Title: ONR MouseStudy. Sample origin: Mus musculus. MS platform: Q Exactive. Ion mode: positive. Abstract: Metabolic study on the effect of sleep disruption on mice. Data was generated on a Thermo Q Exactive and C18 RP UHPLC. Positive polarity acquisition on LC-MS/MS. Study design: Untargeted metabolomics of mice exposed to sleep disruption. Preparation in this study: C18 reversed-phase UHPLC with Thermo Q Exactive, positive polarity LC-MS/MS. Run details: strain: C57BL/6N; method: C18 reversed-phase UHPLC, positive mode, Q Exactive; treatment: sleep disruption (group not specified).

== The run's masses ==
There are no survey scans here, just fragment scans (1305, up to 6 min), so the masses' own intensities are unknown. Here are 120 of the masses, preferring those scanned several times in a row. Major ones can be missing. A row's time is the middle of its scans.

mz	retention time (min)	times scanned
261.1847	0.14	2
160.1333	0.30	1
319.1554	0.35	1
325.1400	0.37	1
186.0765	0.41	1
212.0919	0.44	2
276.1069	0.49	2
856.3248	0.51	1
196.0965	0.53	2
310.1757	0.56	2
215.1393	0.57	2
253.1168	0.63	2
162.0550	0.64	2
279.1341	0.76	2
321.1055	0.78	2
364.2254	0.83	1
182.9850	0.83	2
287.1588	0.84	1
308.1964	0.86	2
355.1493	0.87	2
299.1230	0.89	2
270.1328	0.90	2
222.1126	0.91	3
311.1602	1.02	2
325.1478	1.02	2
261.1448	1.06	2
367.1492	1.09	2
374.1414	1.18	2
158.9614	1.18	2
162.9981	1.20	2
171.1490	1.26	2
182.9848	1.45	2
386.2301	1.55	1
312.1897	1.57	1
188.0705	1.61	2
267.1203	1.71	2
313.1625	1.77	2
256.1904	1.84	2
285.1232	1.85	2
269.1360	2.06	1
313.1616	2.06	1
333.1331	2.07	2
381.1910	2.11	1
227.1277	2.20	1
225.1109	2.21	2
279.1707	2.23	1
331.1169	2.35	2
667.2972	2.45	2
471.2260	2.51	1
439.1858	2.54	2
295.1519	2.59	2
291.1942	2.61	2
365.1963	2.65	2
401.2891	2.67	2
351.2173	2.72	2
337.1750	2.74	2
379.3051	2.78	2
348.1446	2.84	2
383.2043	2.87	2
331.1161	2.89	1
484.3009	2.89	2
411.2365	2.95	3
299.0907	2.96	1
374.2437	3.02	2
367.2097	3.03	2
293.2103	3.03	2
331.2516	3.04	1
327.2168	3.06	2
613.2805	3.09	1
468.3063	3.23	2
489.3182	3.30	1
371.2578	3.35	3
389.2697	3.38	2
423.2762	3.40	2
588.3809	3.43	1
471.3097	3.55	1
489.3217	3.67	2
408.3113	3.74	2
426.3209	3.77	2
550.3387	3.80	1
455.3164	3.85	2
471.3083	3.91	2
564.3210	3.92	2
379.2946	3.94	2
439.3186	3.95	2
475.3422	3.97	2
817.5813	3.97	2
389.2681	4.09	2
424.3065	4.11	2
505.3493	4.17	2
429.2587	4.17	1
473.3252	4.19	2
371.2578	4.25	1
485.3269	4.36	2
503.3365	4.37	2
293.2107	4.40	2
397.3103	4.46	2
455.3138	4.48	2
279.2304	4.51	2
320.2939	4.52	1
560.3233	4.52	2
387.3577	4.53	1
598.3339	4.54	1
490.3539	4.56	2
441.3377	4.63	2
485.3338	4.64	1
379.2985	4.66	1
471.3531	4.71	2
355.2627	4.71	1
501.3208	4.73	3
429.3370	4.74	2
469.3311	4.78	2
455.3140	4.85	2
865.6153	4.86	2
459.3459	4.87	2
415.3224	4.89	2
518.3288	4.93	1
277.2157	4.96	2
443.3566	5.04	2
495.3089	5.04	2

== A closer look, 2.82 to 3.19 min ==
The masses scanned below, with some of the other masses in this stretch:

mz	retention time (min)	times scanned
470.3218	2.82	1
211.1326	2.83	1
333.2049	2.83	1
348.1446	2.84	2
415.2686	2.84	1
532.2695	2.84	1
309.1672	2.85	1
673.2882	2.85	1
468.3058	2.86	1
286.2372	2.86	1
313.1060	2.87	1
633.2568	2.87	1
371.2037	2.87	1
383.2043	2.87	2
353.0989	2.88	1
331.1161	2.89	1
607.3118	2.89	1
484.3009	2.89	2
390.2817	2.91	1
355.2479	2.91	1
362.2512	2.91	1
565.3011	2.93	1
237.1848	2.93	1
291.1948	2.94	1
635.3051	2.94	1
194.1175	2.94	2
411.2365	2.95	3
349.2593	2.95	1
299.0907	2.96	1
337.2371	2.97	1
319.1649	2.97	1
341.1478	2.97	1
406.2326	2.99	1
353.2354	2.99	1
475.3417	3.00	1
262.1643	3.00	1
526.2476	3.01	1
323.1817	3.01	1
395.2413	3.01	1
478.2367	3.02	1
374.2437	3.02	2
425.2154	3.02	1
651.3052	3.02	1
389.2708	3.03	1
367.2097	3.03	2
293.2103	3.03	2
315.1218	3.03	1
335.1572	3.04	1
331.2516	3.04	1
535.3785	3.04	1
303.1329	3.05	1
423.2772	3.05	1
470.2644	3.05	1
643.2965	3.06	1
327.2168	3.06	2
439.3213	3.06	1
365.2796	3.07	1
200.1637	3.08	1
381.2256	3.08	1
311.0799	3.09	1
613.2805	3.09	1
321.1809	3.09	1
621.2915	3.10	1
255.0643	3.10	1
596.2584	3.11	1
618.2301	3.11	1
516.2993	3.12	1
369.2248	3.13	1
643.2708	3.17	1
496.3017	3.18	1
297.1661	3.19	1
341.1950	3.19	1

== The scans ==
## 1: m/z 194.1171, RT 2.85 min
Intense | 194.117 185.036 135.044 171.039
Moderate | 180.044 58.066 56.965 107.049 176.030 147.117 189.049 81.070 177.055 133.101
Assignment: Composition C11H16NO2+; not identified further.

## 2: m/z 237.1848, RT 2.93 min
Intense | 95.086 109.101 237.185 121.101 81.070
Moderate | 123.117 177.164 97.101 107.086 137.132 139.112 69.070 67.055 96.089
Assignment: Ion C15H25O2+, likely [M+H]+ of C15H24O2; structure open. Estimated probability 0.87.
Peaks: 237.185 C15H25O2+ (precursor); 177.164 C13H21+; 139.112 C9H15O+; 137.132 C10H17+; 123.117 C9H15+; 109.101 C8H13+; 107.086 C8H11+; 97.101 C7H13+; 95.086 C7H11+; 81.070 C6H9+; 69.070 C5H9+; 67.055 C5H7+

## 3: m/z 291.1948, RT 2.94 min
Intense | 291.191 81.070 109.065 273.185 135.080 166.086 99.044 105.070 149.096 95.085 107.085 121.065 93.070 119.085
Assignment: Mass differences fit H2O to 273.185. Fragments with one fitting formula: 119.085 C9H11+, 107.085 C8H11+, 105.070 C8H9+, 95.085 C7H11+, 93.070 C7H9+, 81.070 C6H9+.

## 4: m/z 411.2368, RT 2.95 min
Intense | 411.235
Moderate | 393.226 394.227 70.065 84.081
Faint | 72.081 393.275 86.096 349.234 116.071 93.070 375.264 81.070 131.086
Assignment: Mass differences fit H2O to 393.226. Fragments with one fitting formula: 131.086 C10H11+, 116.071 C5H10NO2+, 93.070 C7H9+, 86.096 C5H12N+, 84.081 C5H10N+, 81.070 C6H9+, 72.081 C4H10N+, 70.065 C4H8N+.

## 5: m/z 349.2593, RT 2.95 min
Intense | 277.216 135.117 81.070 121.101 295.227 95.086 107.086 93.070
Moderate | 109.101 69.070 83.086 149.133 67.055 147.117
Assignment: Ion C18H37O6+, likely [M+H]+ of C18H36O6; structure open. Estimated probability 0.97. Class: Fatty Acyls.
Chance of each structure for C18H36O6 [M+H]+: 9,10,12,13-Tetrahydroxyoctadecanoic acid, CCCCCC(O)C(O)CC(O)C(O)CCCCCCCC(=O)O (0.19); O=C(O)CCCCCCCC(O)CCC(O)C(O)CCCCCO (in silico) (0.05); other (0.76)
Peaks: 295.227 C18H31O3+; 277.216 C18H29O2+; 149.133 C11H17+; 147.117 C11H15+; 135.117 C10H15+; 109.101 C8H13+; 107.086 C8H11+; 95.086 C7H11+; 93.070 C7H9+; 83.086 C6H11+; 81.070 C6H9+; 69.070 C5H9+; 67.055 C5H7+

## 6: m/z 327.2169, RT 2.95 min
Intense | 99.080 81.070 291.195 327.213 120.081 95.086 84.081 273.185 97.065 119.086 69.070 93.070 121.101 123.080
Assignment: Mass differences fit 2 H2O to 291.195, 3 H2O to 273.185. Fragments with one fitting formula: 120.081 C8H10N+, 119.086 C9H11+, 95.086 C7H11+, 93.070 C7H9+, 84.081 C5H10N+, 81.070 C6H9+, 69.070 C5H9+.

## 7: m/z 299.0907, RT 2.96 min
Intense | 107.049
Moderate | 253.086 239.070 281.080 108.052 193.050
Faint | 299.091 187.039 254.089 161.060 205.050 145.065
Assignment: Composition C17H15O5+; not identified further. Estimated probability 1.00.
Peaks: 299.091 C17H15O5+ (precursor); 281.080 C17H13O4+; 253.086 C16H13O3+; 239.070 C15H11O3+; 193.050 C10H9O4+; 107.049 C7H7O+

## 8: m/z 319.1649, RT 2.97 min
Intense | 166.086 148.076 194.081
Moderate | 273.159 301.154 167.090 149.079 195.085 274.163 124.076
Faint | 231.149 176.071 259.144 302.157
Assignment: Ion C17H23N2O4+, likely [M+H]+ of C17H22N2O4; structure open. Estimated probability 0.96.
Peaks: 301.154 C17H21N2O3+; 273.159 C16H21N2O2+; 194.081 C10H12NO3+; 166.086 C9H12NO2+; 148.076 C9H10NO+; 124.076 C7H10NO+

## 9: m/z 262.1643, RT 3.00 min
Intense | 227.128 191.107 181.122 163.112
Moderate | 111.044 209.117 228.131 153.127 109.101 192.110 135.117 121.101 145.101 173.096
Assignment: Ion C12H24NO5+, likely [M+NH4]+ of C12H20O5; structure open. Estimated probability 0.99.
Peaks: 227.128 C12H19O4+; 209.117 C12H17O3+; 191.107 C12H15O2+; 181.122 C11H17O2+; 173.096 C12H13O+; 163.112 C11H15O+; 153.127 C10H17O+; 145.101 C11H13+; 135.117 C10H15+; 111.044 C6H7O2+; 109.101 C8H13+

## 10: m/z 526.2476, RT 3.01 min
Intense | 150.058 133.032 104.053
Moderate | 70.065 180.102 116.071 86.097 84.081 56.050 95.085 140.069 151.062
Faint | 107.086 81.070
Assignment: Formula candidates: C26H40NO8S+, score 0.11. Fragments with one fitting formula: 116.071 C5H10NO2+, 95.085 C7H11+, 86.097 C5H12N+, 84.081 C5H10N+, 70.065 C4H8N+, 56.050 C3H6N+.

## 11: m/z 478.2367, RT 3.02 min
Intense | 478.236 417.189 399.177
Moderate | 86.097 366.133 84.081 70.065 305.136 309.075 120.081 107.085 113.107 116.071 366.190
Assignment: Fragments with one fitting formula: 120.081 C8H10N+, 116.071 C5H10NO2+, 113.107 C6H13N2+, 107.085 C8H11+, 86.097 C5H12N+, 84.081 C5H10N+, 70.065 C4H8N+.

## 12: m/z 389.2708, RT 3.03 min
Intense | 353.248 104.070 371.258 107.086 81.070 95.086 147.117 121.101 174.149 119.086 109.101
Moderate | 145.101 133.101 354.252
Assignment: Fragments with one fitting formula: 147.117 C11H15+, 145.101 C11H13+, 133.101 C10H13+, 119.086 C9H11+, 109.101 C8H13+, 107.086 C8H11+, 104.070 C4H10NO2+, 95.086 C7H11+, 81.070 C6H9+.

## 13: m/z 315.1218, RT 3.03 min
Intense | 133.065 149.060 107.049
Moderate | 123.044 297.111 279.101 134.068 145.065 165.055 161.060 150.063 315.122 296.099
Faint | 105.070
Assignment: Composition C18H19O5+; not identified further. Estimated probability 1.00. Class: Furanoid lignans.
Peaks: 315.122 C18H19O5+ (precursor); 297.111 C18H17O4+; 279.101 C18H15O3+; 165.055 C9H9O3+; 161.060 C10H9O2+; 149.060 C9H9O2+; 145.065 C10H9O+; 133.065 C9H9O+; 123.044 C7H7O2+; 107.049 C7H7O+; 105.070 C8H9+

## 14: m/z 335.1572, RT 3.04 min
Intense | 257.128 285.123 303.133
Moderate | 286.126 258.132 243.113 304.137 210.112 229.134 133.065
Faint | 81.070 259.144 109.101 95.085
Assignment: Ion C17H23N2O5+, likely [M+H]+ of C17H22N2O5; structure open. Estimated probability 0.97.
Peaks: 303.133 C16H19N2O4+; 285.123 C16H17N2O3+; 259.144 C15H19N2O2+; 257.128 C15H17N2O2+; 243.113 C14H15N2O2+; 229.134 C14H17N2O+; 210.112 C11H16NO3+; 133.065 C9H9O+; 109.101 C8H13+; 81.070 C6H9+

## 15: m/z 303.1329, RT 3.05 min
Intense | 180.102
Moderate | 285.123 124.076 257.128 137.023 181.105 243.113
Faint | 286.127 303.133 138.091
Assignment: Composition C16H19N2O4+; not identified further. Estimated probability 0.99.
Peaks: 303.133 C16H19N2O4+ (precursor); 285.123 C16H17N2O3+; 257.128 C15H17N2O2+; 243.113 C14H15N2O2+; 180.102 C10H14NO2+; 137.023 C7H5O3+; 124.076 C7H10NO+

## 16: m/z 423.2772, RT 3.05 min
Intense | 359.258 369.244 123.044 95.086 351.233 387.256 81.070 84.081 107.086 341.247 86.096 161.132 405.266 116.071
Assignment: Formula candidates: C22H39N4O2S+, score 0.12. Mass differences fit H2O to 405.266, 2 H2O to 387.256. Fragments with one fitting formula: 161.132 C12H17+, 116.071 C5H10NO2+, 107.086 C8H11+, 95.086 C7H11+, 86.096 C5H12N+, 84.081 C5H10N+, 81.070 C6H9+.

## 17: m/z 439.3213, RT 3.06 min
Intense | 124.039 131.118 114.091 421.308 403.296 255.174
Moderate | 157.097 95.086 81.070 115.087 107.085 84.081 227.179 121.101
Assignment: Fragments with one fitting formula: 115.087 C5H11N2O+, 107.085 C8H11+, 95.086 C7H11+, 84.081 C5H10N+, 81.070 C6H9+.

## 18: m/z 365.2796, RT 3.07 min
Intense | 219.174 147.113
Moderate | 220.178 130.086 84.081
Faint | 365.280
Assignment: Ion C21H37N2O3+, likely [M+H]+ of C21H36N2O3; structure open. Estimated probability 0.99. Class: Carboxylic acids and derivatives.
Chance of each structure for C21H36N2O3 [M+H]+: CC(C)(C)c1cc(CNCCCCC(N)C(=O)O)cc(C(C)(C)C)c1O (in silico) (0.20); other (0.80)
Peaks: 365.280 C21H37N2O3+ (precursor); 219.174 C15H23O+; 147.113 C6H15N2O2+; 130.086 C6H12NO2+; 84.081 C5H10N+

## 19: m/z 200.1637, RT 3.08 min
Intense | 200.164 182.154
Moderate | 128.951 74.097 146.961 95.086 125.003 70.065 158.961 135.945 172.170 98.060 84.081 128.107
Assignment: Ion C11H22NO2+, likely [M+H]+ of C11H21NO2; structure open. Estimated probability 0.72.
Peaks: 200.164 C11H22NO2+ (precursor); 182.154 C11H20NO+; 172.170 C10H22NO+; 128.107 C7H14NO+; 98.060 C5H8NO+; 95.086 C7H11+; 84.081 C5H10N+; 74.097 C4H12N+; 70.065 C4H8N+

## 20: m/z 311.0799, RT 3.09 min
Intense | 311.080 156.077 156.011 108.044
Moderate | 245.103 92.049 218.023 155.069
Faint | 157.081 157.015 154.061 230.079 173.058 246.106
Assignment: [M+H]+ of Sulfadimethoxine (C12H14N4O4S); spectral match. COc1cc(NS(=O)(=O)c2ccc(N)cc2)nc(OC)n1 Alternative with the same formula: Sulfadoxine (COc1ncnc(NS(=O)(=O)c2ccc(N)cc2)c1OC). Belongs to Benzenoids / Benzene and substituted derivatives.
Peaks: 311.080 C12H15N4O4S+ (precursor); 245.103 C12H13N4O2+; 218.023 C6H8N3O4S+; 156.077 C6H10N3O2+; 156.011 C6H6NO2S+; 154.061 C6H8N3O2+; 108.044 C6H6NO+; 92.049 C6H6N+

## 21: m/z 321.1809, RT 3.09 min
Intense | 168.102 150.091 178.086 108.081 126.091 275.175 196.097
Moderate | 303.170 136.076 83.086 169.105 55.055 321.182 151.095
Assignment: Ion C17H25N2O4+, likely [M+H]+ of C17H24N2O4; structure open. Estimated probability 0.92.
Peaks: 321.182 C17H25N2O4+ (precursor); 303.170 C17H23N2O3+; 275.175 C16H23N2O2+; 196.097 C10H14NO3+; 178.086 C10H12NO2+; 168.102 C9H14NO2+; 150.091 C9H12NO+; 136.076 C8H10NO+; 126.091 C7H12NO+; 108.081 C7H10N+; 83.086 C6H11+; 55.055 C4H7+

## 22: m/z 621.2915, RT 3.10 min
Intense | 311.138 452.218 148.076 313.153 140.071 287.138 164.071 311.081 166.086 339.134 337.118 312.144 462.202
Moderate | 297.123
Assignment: Ion C33H41N4O8+, likely [M+H]+ of C33H40N4O8; structure open. Estimated probability 0.96. Class: Tetrapyrroles and derivatives.
Peaks: 462.202 C26H28N3O5+; 452.218 C25H30N3O5+; 339.134 C19H19N2O4+; 337.118 C19H17N2O4+; 313.153 C18H21N2O3+; 312.144 C15H22NO6+; 311.138 C18H19N2O3+; 311.081 C20H11N2O2+; 297.123 C17H17N2O3+; 287.138 C16H19N2O3+; 166.086 C9H12NO2+; 164.071 C9H10NO2+; 148.076 C9H10NO+; 140.071 C7H10NO2+

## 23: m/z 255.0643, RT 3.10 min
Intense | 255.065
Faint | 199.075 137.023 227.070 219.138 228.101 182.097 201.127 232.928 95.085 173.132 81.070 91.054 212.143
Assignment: Formula candidates: C10H12ClN4O2+, score 0.13. Mass differences fit CO to 227.070. Fragments with one fitting formula: 95.085 C7H11+, 91.054 C7H7+, 81.070 C6H9+.

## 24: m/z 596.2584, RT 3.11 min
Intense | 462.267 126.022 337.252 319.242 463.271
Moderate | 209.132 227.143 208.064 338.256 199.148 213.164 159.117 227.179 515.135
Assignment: Tentatively 3-Sulfocholyltaurine, CC(CCC(=O)NCCS(=O)(=O)O)C1CCC2C3C(O)CC4CC(OS(=O)(=O)O)CCC4(C)C3CC(O)C12C or a related isomer (C26H45NO10S2, [M+H]+). Estimated probability 0.52. Class: Steroids and steroid derivatives.
Chance of each structure for C26H45NO10S2 [M+H]+: 3-Sulfocholyltaurine, CC(CCC(=O)NCCS(=O)(=O)O)C1CCC2C3C(O)CC4CC(OS(=O)(=O)O)CCC4(C)C3CC(O)C12C (0.40); CC(CCC(=O)NCCS(=O)(=O)O)C1CCC2C3C(OS(=O)(=O)O)CC4CC(O)CCC4(C)C3CC(O)C12C (0.13); CC(CCC(=O)NCCS(=O)(=O)O)C1CCC2C3C(OS(=O)(=O)O)C(O)C4CC(O)CCC4(C)C3CCC12C (0.06); other (0.41)
Peaks: 462.267 C22H40NO9+; 337.252 C24H33O+; 319.242 C24H31+; 227.179 C17H23+; 227.143 C16H19O+; 213.164 C16H21+; 209.132 C16H17+; 208.064 C7H14NO4S+; 199.148 C15H19+; 159.117 C12H15+; 126.022 C2H8NO3S+

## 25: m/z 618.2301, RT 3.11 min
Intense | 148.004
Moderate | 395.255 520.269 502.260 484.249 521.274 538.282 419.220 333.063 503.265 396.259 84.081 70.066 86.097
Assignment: Fragments with one fitting formula: 86.097 C5H12N+, 84.081 C5H10N+, 70.066 C4H8N+.

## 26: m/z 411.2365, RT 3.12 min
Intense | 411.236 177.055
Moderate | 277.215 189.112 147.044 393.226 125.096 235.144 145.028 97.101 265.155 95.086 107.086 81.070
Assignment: Ion formula probably C22H35O7+. This scan alone may not settle the call. Estimated probability 0.71.
Peaks: 411.236 C22H35O7+ (precursor); 393.226 C22H33O6+; 277.215 C18H29O2+; 189.112 C9H17O4+; 177.055 C10H9O3+; 147.044 C9H7O2+; 145.028 C9H5O2+; 125.096 C8H13O+; 107.086 C8H11+; 97.101 C7H13+; 95.086 C7H11+; 81.070 C6H9+

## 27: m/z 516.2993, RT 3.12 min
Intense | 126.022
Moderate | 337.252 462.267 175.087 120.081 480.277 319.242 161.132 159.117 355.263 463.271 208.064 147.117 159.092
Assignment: [M+H]+ of C26H45NO7S; probably taurohyocholic acid, CC(CCC(=O)NCCS(=O)(=O)O)C1CCC2C3C(O)C(O)C4CC(O)CCC4(C)C3CCC12C or a near isomer. Estimated probability 0.72. Class: Steroids and steroid derivatives.
Chance of each structure for C26H45NO7S [M+H]+: taurohyocholic acid, CC(CCC(=O)NCCS(=O)(=O)O)C1CCC2C3C(O)C(O)C4CC(O)CCC4(C)C3CCC12C (0.30); CC(CCC(=O)NCCS(=O)(=O)O)C1CCC2C3(O)CCC4CC(O)CCC4(C)C3CC(O)C12C (0.12); CC(CCC(=O)NCCS(=O)(=O)O)C1CCC2C3C(O)CC4CC(O)CCC4(C)C3(O)CCC12C (0.04); other (0.54)
Peaks: 480.277 C26H42NO5S+; 462.267 C26H40NO4S+; 355.263 C24H35O2+; 337.252 C24H33O+; 319.242 C24H31+; 208.064 C7H14NO4S+; 161.132 C12H17+; 159.117 C12H15+; 147.117 C11H15+; 126.022 C2H8NO3S+; 120.081 C8H10N+

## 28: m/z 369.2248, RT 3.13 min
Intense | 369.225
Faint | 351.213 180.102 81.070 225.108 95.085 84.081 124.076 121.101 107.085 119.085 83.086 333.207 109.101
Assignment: Fragments with one fitting formula: 119.085 C9H11+, 109.101 C8H13+, 107.085 C8H11+, 95.085 C7H11+, 84.081 C5H10N+, 83.086 C6H11+, 81.070 C6H9+.

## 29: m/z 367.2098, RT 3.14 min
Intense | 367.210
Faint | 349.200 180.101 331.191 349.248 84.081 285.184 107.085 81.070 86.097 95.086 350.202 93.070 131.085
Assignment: Mass differences fit H2O to 349.200. Fragments with one fitting formula: 131.085 C10H11+, 107.085 C8H11+, 95.086 C7H11+, 93.070 C7H9+, 86.097 C5H12N+, 84.081 C5H10N+, 81.070 C6H9+.

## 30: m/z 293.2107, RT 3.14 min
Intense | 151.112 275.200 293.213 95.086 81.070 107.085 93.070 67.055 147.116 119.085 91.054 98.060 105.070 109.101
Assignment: Mass differences fit H2O to 275.200. Fragments with one fitting formula: 147.116 C11H15+, 119.085 C9H11+, 109.101 C8H13+, 107.085 C8H11+, 105.070 C8H9+, 95.086 C7H11+, 93.070 C7H9+, 91.054 C7H7+, 81.070 C6H9+, 67.055 C5H7+.

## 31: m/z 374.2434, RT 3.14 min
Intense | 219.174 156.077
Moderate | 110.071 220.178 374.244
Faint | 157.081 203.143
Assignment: Ion C21H32N3O3+, likely [M+H]+ of C21H31N3O3; structure open. Estimated probability 0.98. Class: Carboxylic acids and derivatives.
Chance of each structure for C21H31N3O3 [M+H]+: CC(C)(C)c1cc(CNC(Cc2cnc[nH]2)C(=O)O)cc(C(C)(C)C)c1O (in silico) (0.20); other (0.80)
Peaks: 374.244 C21H32N3O3+ (precursor); 219.174 C15H23O+; 156.077 C6H10N3O2+; 110.071 C5H8N3+

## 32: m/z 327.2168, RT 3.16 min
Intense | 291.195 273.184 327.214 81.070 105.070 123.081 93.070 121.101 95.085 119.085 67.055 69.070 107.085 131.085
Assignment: Mass differences fit 3 H2O to 273.184. Fragments with one fitting formula: 119.085 C9H11+, 107.085 C8H11+, 105.070 C8H9+, 95.085 C7H11+, 93.070 C7H9+, 81.070 C6H9+, 69.070 C5H9+, 67.055 C5H7+.

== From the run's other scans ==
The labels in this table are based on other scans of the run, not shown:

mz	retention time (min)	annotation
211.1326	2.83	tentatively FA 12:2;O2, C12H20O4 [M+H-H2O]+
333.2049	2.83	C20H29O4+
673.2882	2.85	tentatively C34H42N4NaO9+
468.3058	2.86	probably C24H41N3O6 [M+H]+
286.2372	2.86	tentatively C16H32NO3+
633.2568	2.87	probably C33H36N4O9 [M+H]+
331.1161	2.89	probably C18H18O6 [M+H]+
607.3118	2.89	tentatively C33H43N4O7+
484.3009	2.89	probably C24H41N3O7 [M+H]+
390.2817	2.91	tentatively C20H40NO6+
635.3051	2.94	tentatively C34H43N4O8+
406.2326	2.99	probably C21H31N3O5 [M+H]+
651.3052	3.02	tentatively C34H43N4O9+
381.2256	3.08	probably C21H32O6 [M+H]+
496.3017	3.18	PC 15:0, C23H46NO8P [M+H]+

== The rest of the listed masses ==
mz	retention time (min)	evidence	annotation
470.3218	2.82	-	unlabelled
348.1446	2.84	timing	probably [M+NH4]+ of the molecule that gives 331.1161 (C18H18O6)
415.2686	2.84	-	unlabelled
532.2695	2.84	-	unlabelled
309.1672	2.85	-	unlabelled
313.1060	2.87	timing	probably [M+H-H2O]+ of the molecule that gives 331.1161 (C18H18O6)
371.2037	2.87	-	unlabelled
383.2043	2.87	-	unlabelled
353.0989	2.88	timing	probably [M+Na]+ of the molecule that gives 331.1161 (C18H18O6)
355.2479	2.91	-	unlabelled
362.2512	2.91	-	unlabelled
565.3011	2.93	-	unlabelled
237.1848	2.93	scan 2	probably C15H24O2 [M+H]+
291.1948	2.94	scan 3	unlabelled
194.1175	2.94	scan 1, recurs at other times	probably C11H16NO2+ (perhaps background, or a peak's tail)
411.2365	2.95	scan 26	tentatively C22H35O7+
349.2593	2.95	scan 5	probably C18H36O6 [M+H]+
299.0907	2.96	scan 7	C17H15O5+
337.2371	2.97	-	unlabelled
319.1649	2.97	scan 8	probably C17H22N2O4 [M+H]+
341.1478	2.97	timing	probably [M+Na]+ of the molecule that gives 319.1649 (C17H22N2O4)
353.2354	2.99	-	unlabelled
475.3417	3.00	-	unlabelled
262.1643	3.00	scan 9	probably C12H20O5 [M+NH4]+
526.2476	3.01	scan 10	unlabelled
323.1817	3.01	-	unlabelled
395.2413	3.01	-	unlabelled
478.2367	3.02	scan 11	unlabelled
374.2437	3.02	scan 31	probably C21H31N3O3 [M+H]+
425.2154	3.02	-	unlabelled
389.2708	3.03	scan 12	unlabelled
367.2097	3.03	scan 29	unlabelled
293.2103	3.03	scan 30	unlabelled
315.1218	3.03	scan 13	C18H19O5+
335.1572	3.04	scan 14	probably C17H22N2O5 [M+H]+
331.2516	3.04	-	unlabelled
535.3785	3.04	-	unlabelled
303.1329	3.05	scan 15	C16H19N2O4+
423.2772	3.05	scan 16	unlabelled
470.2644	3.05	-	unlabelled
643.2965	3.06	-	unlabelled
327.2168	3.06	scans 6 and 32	unlabelled
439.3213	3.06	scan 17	unlabelled
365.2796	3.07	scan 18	probably C21H36N2O3 [M+H]+
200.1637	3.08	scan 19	probably C11H21NO2 [M+H]+
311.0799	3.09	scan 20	putatively Sulfadimethoxine or an isomer, C12H14N4O4S [M+H]+, often an added standard
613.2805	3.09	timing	probably [M+NH4]+ of the molecule that gives 596.2584 (tentatively 3-Sulfocholyltaurine or an isomer)
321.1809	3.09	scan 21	probably C17H24N2O4 [M+H]+
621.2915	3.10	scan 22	probably C33H40N4O8 [M+H]+
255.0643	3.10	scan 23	unlabelled
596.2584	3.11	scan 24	tentatively 3-Sulfocholyltaurine or an isomer, C26H45NO10S2 [M+H]+
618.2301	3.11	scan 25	unlabelled
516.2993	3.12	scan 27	likely taurohyocholic acid or an isomer, C26H45NO7S [M+H]+
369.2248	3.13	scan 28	unlabelled
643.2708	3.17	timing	probably [M+Na]+ of the molecule that gives 621.2915 (C33H40N4O8)
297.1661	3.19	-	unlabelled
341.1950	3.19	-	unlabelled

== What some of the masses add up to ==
- At 2.89 min, 4 masses probably come from one molecule, C18H18O6: 331.1161 [M+H]+, 353.0989 [M+Na]+, 348.1446 [M+NH4]+ and 313.1060 [M+H-H2O]+.
- At 2.97 min, 2 masses probably come from one molecule, C17H22N2O4: 319.1649 [M+H]+ and 341.1478 [M+Na]+.
- At 3.10 min, 2 masses probably come from one molecule, C33H40N4O8: 621.2915 [M+H]+ and 643.2708 [M+Na]+.
- At 3.11 min, 2 masses probably come from one molecule, tentatively 3-Sulfocholyltaurine or an isomer (C26H45NO10S2): 596.2584 [M+H]+ and 613.2805 [M+NH4]+.